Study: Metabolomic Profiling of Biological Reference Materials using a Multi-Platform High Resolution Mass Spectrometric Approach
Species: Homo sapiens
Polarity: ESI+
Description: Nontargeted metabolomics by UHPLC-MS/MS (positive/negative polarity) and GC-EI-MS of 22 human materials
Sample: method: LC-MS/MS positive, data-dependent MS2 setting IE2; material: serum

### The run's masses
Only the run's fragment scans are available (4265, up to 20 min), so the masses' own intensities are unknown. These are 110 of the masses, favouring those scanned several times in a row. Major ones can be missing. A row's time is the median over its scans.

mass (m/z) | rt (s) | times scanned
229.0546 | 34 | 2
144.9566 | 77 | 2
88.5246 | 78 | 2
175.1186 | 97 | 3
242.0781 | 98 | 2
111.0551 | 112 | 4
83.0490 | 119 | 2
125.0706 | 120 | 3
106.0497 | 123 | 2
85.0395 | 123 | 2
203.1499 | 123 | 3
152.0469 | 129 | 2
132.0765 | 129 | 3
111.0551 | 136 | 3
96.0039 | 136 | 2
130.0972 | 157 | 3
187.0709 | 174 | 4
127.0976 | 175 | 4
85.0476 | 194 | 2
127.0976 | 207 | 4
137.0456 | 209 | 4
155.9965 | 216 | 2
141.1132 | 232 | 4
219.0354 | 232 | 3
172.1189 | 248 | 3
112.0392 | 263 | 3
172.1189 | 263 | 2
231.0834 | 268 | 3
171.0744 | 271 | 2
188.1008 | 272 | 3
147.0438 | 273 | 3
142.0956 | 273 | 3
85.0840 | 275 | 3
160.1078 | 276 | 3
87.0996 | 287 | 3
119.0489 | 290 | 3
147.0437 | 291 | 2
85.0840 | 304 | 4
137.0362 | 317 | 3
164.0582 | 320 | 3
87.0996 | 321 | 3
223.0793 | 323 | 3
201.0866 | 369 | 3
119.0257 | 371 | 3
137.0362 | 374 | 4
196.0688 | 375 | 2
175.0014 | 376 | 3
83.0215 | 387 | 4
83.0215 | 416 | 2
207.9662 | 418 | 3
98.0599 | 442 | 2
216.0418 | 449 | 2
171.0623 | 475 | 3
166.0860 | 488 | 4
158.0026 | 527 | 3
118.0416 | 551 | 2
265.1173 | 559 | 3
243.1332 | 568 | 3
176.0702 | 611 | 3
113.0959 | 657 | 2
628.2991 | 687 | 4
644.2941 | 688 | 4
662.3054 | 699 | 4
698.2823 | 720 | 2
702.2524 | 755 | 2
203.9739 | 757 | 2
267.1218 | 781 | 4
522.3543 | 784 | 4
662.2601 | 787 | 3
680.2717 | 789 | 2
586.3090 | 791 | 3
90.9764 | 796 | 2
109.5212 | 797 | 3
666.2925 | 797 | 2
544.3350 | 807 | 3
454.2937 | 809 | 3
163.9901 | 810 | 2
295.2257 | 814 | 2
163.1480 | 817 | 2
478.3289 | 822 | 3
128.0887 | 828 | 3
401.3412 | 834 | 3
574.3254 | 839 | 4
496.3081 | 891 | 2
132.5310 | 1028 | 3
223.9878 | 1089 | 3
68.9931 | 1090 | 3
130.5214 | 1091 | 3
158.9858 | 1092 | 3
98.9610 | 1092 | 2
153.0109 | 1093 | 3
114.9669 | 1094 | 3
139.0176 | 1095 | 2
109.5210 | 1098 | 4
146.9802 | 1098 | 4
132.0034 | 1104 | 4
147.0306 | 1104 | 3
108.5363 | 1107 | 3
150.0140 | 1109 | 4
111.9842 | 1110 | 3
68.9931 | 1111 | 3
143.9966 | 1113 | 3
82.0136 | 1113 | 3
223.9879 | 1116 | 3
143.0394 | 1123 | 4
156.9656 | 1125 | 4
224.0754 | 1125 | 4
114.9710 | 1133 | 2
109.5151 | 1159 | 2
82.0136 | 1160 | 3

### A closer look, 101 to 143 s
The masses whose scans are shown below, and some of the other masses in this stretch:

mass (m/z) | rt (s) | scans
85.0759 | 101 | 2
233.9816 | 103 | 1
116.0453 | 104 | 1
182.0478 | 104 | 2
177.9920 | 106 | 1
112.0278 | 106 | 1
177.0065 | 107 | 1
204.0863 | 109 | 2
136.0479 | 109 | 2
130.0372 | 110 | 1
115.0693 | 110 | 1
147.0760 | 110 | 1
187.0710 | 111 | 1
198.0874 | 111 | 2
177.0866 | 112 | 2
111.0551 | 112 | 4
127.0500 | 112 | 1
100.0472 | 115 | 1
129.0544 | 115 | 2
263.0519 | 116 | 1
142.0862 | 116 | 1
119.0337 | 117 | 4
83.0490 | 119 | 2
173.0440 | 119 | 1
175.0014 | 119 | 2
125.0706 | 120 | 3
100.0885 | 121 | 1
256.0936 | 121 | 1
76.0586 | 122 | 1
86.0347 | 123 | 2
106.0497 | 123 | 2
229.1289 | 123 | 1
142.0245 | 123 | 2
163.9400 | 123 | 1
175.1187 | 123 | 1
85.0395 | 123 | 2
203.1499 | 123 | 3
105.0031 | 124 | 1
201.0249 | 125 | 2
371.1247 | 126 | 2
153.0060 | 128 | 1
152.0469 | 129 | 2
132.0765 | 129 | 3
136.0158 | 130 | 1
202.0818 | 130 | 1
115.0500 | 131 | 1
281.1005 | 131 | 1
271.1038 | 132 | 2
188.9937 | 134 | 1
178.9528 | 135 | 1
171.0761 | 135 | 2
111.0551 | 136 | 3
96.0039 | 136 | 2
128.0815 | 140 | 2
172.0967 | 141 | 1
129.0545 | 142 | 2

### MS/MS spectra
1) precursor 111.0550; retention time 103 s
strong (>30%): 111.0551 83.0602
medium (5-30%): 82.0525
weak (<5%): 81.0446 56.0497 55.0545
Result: Likely Imidazole-4-acetaldehyde, O=CCc1c[nH]cn1 (C5H6N2O, [M+H]+).
Structure candidates for C5H6N2O [M+H]+, most likely first:
- Imidazole-4-acetaldehyde, O=CCc1c[nH]cn1 0.82
- other 0.18
Annotated peaks:
- 111.0551 precursor
- 83.0602 C4H7N2+

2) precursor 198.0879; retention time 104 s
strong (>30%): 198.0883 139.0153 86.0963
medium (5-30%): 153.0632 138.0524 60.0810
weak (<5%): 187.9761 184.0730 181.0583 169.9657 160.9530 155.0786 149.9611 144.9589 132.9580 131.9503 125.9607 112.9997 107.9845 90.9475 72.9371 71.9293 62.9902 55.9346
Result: Ion formula probably C8H17KNO2+. Another ion of the same compound would help confirm this.
Annotated peaks:
- 198.0883 precursor
- 139.0153 C5H8KO2+
- 86.0963 C5H12N+
- 60.0810 C3H10N+

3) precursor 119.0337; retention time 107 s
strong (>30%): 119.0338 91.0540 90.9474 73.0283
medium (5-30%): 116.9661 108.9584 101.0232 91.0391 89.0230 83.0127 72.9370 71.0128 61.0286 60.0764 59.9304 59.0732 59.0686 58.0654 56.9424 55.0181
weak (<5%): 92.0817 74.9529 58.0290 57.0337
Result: C4H7O4+; most likely C4H6O4 as [M+H]+. No structure assigned.

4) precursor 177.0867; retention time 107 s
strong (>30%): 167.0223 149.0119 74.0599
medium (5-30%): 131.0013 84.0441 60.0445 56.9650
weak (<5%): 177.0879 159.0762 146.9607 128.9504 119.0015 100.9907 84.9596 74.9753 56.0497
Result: Composition C6H13N2O4+; not identified further. A better scan would help confirm this. Much of the strong signal is not assigned to this ion.

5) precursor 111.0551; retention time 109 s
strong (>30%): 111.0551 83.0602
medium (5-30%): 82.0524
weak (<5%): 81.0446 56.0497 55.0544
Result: Likely Imidazole-4-acetaldehyde, O=CCc1c[nH]cn1 (C5H6N2O, [M+H]+).
Structure candidates for C5H6N2O [M+H]+, most likely first:
- Imidazole-4-acetaldehyde, O=CCc1c[nH]cn1 0.82
- other 0.18
Annotated peaks:
- 111.0551 precursor
- 83.0602 C4H7N2+
- 55.0544 C4H7+

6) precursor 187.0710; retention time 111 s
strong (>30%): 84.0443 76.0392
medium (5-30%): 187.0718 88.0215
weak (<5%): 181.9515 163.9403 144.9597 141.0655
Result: Composition C7H11N2O4+; not identified further.
Structure candidates, most likely first:
- NC(CCC(=O)O)C(=O)NCC(=O)O as [M+H-H2O]+ 0.28
- Pyroglutamylglycine, O=C(O)CNC(=O)C1CCC(O)=N1 as [M+H]+ 0.19
- other 0.53
Annotated peaks:
- 187.0718 precursor
- 84.0443 C4H6NO+
- 76.0392 C2H6NO2+

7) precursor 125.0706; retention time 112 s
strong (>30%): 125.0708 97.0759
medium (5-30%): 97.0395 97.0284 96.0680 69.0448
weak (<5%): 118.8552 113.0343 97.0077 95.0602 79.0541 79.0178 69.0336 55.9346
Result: C6H9N2O+; most likely C6H8N2O as [M+H]+. No structure assigned.
Structure candidates for C6H8N2O [M+H]+, most likely first:
- 2-(3-methylimidazol-4-yl)acetaldehyde, Cn1cncc1CC=O 0.07
- Cn1cnc(CC=O)c1 0.03
- other 0.90
Annotated peaks:
- 125.0708 precursor
- 97.0759 C5H9N2+
- 97.0395 C4H5N2O+
- 79.0178 C5H3O+
- 69.0448 C3H5N2+
- 69.0336 C4H5O+

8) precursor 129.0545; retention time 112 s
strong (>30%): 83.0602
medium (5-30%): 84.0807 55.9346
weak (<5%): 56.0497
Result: Fragments with one fitting formula: 83.0602 C4H7N2+.

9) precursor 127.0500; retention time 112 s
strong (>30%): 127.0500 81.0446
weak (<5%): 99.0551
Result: C5H7N2O2+; most likely C5H6N2O2 as [M+H]+. No structure assigned.
Structure candidates for C5H6N2O2 [M+H]+, most likely first:
- 4-imidazoleacetic acid, O=C(O)Cc1cnc[nH]1 0.38
- 4,5-dihydropyrimidine-4-carboxylic acid, O=C(O)C1CC=NC=N1 0.07
- other 0.55
Annotated peaks:
- 127.0500 precursor
- 99.0551 C4H7N2O+
- 81.0446 C4H5N2+

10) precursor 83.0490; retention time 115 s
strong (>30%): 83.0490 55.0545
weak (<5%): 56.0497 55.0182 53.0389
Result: Composition C5H7O+; not identified further. Possibly formed in the source.
Annotated peaks:
- 83.0490 precursor
- 55.0545 C4H7+
- 55.0182 C3H3O+
- 53.0389 C4H5+

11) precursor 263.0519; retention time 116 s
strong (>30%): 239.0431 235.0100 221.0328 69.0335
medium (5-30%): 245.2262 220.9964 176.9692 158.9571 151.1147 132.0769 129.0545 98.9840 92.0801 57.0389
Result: Composition C6H16O9P+; not identified further. Much of the strong signal is not assigned to this ion.

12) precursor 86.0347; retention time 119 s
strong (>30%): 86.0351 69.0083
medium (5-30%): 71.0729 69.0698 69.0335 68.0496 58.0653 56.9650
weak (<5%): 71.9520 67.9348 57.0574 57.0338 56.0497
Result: C2H4N3O+; most likely C2H3N3O as [M+H]+. No structure assigned.
Structure candidates for C2H3N3O [M+H]+, most likely first:
- N=c1cn[nH]o1 0.17
- cyanourea, N#CNC(N)=O 0.03
- other 0.80
Annotated peaks:
- 86.0351 precursor
- 69.0083 C2HN2O+

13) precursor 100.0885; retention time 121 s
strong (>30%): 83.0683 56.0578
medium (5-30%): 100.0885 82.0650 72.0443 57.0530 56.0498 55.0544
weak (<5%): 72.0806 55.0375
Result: Fragments with one fitting formula: 56.0498 C3H6N+, 55.0544 C4H7+.

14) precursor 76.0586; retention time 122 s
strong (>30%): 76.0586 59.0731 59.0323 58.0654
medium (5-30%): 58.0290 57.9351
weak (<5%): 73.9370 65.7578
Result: Ion formula probably C2H7N2O+. What was isolated is the M+1 isotope of that ion.

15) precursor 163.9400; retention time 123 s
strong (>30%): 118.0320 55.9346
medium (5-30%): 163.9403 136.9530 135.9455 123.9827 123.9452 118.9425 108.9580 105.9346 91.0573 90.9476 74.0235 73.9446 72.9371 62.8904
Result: Reads as inorganic or metal-containing ion.

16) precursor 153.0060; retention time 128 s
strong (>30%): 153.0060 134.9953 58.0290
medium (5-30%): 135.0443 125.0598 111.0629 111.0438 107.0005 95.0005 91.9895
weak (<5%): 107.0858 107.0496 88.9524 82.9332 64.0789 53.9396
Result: Ion formula probably C4H6KN2O2+. Another ion of the same compound would help confirm this.
Annotated peaks:
- 153.0060 precursor
- 134.9953 C4H4KN2O+
- 107.0005 C3H4KN2+
- 95.0005 C2H4KN2+
- 91.9895 C3H3KN+
- 58.0290 C2H4NO+

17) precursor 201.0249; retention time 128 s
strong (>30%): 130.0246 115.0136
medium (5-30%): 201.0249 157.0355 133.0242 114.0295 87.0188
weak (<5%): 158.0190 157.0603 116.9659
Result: C5H5N4O5+; most likely C5H4N4O5 as [M+H]+. No structure assigned.
Annotated peaks:
- 201.0249 precursor
- 157.0355 C4H5N4O3+
- 133.0242 C3H5N2O4+
- 130.0246 C3H4N3O3+
- 115.0136 C3H3N2O3+
- 114.0295 C3H4N3O2+
- 87.0188 C2H3N2O2+

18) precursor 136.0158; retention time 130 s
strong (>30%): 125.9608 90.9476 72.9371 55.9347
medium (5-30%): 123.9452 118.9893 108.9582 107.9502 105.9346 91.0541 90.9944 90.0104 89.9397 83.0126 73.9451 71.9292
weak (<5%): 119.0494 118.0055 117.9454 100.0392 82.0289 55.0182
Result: Reads as inorganic or metal-containing ion.

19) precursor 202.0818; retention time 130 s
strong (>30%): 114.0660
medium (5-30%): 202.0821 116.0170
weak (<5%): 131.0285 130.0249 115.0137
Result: C7H12N3O4+; most likely C7H11N3O4 as [M+H]+. No structure assigned.
Annotated peaks:
- 202.0821 precursor
- 115.0137 C3H3N2O3+
- 114.0660 C4H8N3O+

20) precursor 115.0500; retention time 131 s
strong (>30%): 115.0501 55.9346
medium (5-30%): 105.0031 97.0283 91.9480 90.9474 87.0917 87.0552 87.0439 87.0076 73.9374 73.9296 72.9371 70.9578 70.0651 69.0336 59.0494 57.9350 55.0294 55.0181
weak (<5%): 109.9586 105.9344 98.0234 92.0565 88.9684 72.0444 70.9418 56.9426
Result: C4H7N2O2+; most likely C4H6N2O2 as [M+H]+. No structure assigned.

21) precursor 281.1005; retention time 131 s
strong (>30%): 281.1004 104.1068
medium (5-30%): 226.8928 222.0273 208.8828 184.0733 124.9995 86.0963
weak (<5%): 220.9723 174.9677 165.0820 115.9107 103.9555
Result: Losses from the precursor: C3H9N to 222.0273. Fragments with one fitting formula: 104.1068 C5H14NO+, 86.0963 C5H12N+. Often a marker: 104.1068 (choline); isomers are possible.

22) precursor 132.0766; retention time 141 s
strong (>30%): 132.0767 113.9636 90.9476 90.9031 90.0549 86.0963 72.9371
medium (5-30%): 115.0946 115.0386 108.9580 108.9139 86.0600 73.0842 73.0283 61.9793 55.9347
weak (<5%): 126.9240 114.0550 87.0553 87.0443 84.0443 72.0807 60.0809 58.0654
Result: Composition C4H10N3O2+; not identified further. Much of the strong signal is not assigned to this ion.

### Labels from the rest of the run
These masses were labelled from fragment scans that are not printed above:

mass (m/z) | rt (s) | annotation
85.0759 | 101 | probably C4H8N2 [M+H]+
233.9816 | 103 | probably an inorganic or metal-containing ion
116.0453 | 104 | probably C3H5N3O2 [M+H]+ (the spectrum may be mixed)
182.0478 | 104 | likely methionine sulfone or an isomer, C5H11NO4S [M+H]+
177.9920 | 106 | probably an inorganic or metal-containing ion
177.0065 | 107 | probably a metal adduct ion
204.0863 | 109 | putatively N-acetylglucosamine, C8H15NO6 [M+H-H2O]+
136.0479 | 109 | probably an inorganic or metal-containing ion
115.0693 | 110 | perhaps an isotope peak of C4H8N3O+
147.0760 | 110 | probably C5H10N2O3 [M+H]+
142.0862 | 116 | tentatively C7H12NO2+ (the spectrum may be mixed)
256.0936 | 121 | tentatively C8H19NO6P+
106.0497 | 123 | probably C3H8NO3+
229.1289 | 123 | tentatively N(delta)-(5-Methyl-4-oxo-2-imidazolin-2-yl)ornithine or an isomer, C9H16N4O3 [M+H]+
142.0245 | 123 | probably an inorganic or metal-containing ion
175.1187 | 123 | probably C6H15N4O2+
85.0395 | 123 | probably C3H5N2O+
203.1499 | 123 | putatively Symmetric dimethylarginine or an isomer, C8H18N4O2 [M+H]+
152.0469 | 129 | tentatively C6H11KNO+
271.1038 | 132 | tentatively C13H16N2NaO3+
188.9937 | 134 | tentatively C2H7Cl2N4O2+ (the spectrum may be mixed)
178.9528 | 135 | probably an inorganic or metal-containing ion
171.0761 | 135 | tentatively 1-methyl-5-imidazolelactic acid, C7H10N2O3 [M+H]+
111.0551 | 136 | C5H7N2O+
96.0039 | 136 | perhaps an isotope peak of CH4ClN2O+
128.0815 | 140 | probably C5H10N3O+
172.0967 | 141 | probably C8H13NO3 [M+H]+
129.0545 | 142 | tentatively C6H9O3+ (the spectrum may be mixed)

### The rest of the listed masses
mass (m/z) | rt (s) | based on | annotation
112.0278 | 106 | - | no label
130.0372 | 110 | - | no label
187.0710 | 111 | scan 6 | C7H11N2O4+
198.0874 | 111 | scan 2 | tentatively C8H17KNO2+
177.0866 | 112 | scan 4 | probably C6H13N2O4+ (the spectrum may be mixed)
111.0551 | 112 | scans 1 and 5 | likely Imidazole-4-acetaldehyde, C5H6N2O [M+H]+
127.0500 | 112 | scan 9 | probably C5H6N2O2 [M+H]+
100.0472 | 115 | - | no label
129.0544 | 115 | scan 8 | no label
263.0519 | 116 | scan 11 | probably C6H16O9P+ (the spectrum may be mixed)
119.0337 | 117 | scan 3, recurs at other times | probably C4H6O4 [M+H]+ (perhaps background, or a peak's tail)
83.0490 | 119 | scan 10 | C5H7O+
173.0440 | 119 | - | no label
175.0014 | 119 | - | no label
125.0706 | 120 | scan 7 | probably C6H8N2O [M+H]+
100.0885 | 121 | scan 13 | no label
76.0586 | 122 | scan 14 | perhaps an isotope peak of C2H7N2O+
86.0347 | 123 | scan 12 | probably C2H3N3O [M+H]+
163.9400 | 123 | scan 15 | probably an inorganic or metal-containing ion
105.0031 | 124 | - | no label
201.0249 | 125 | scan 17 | probably C5H4N4O5 [M+H]+
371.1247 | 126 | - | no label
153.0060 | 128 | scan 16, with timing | probably [M+K]+ of the molecule that gives 115.0500 (C4H6N2O2)
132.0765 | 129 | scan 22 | probably C4H10N3O2+ (the spectrum may be mixed)
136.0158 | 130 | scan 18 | probably an inorganic or metal-containing ion
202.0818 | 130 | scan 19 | probably C7H11N3O4 [M+H]+
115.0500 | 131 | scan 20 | probably C4H6N2O2 [M+H]+
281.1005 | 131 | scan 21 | no label

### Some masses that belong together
- At 131 s, 2 masses probably come from one molecule, C4H6N2O2: 115.0500 [M+H]+ and 153.0060 [M+K]+.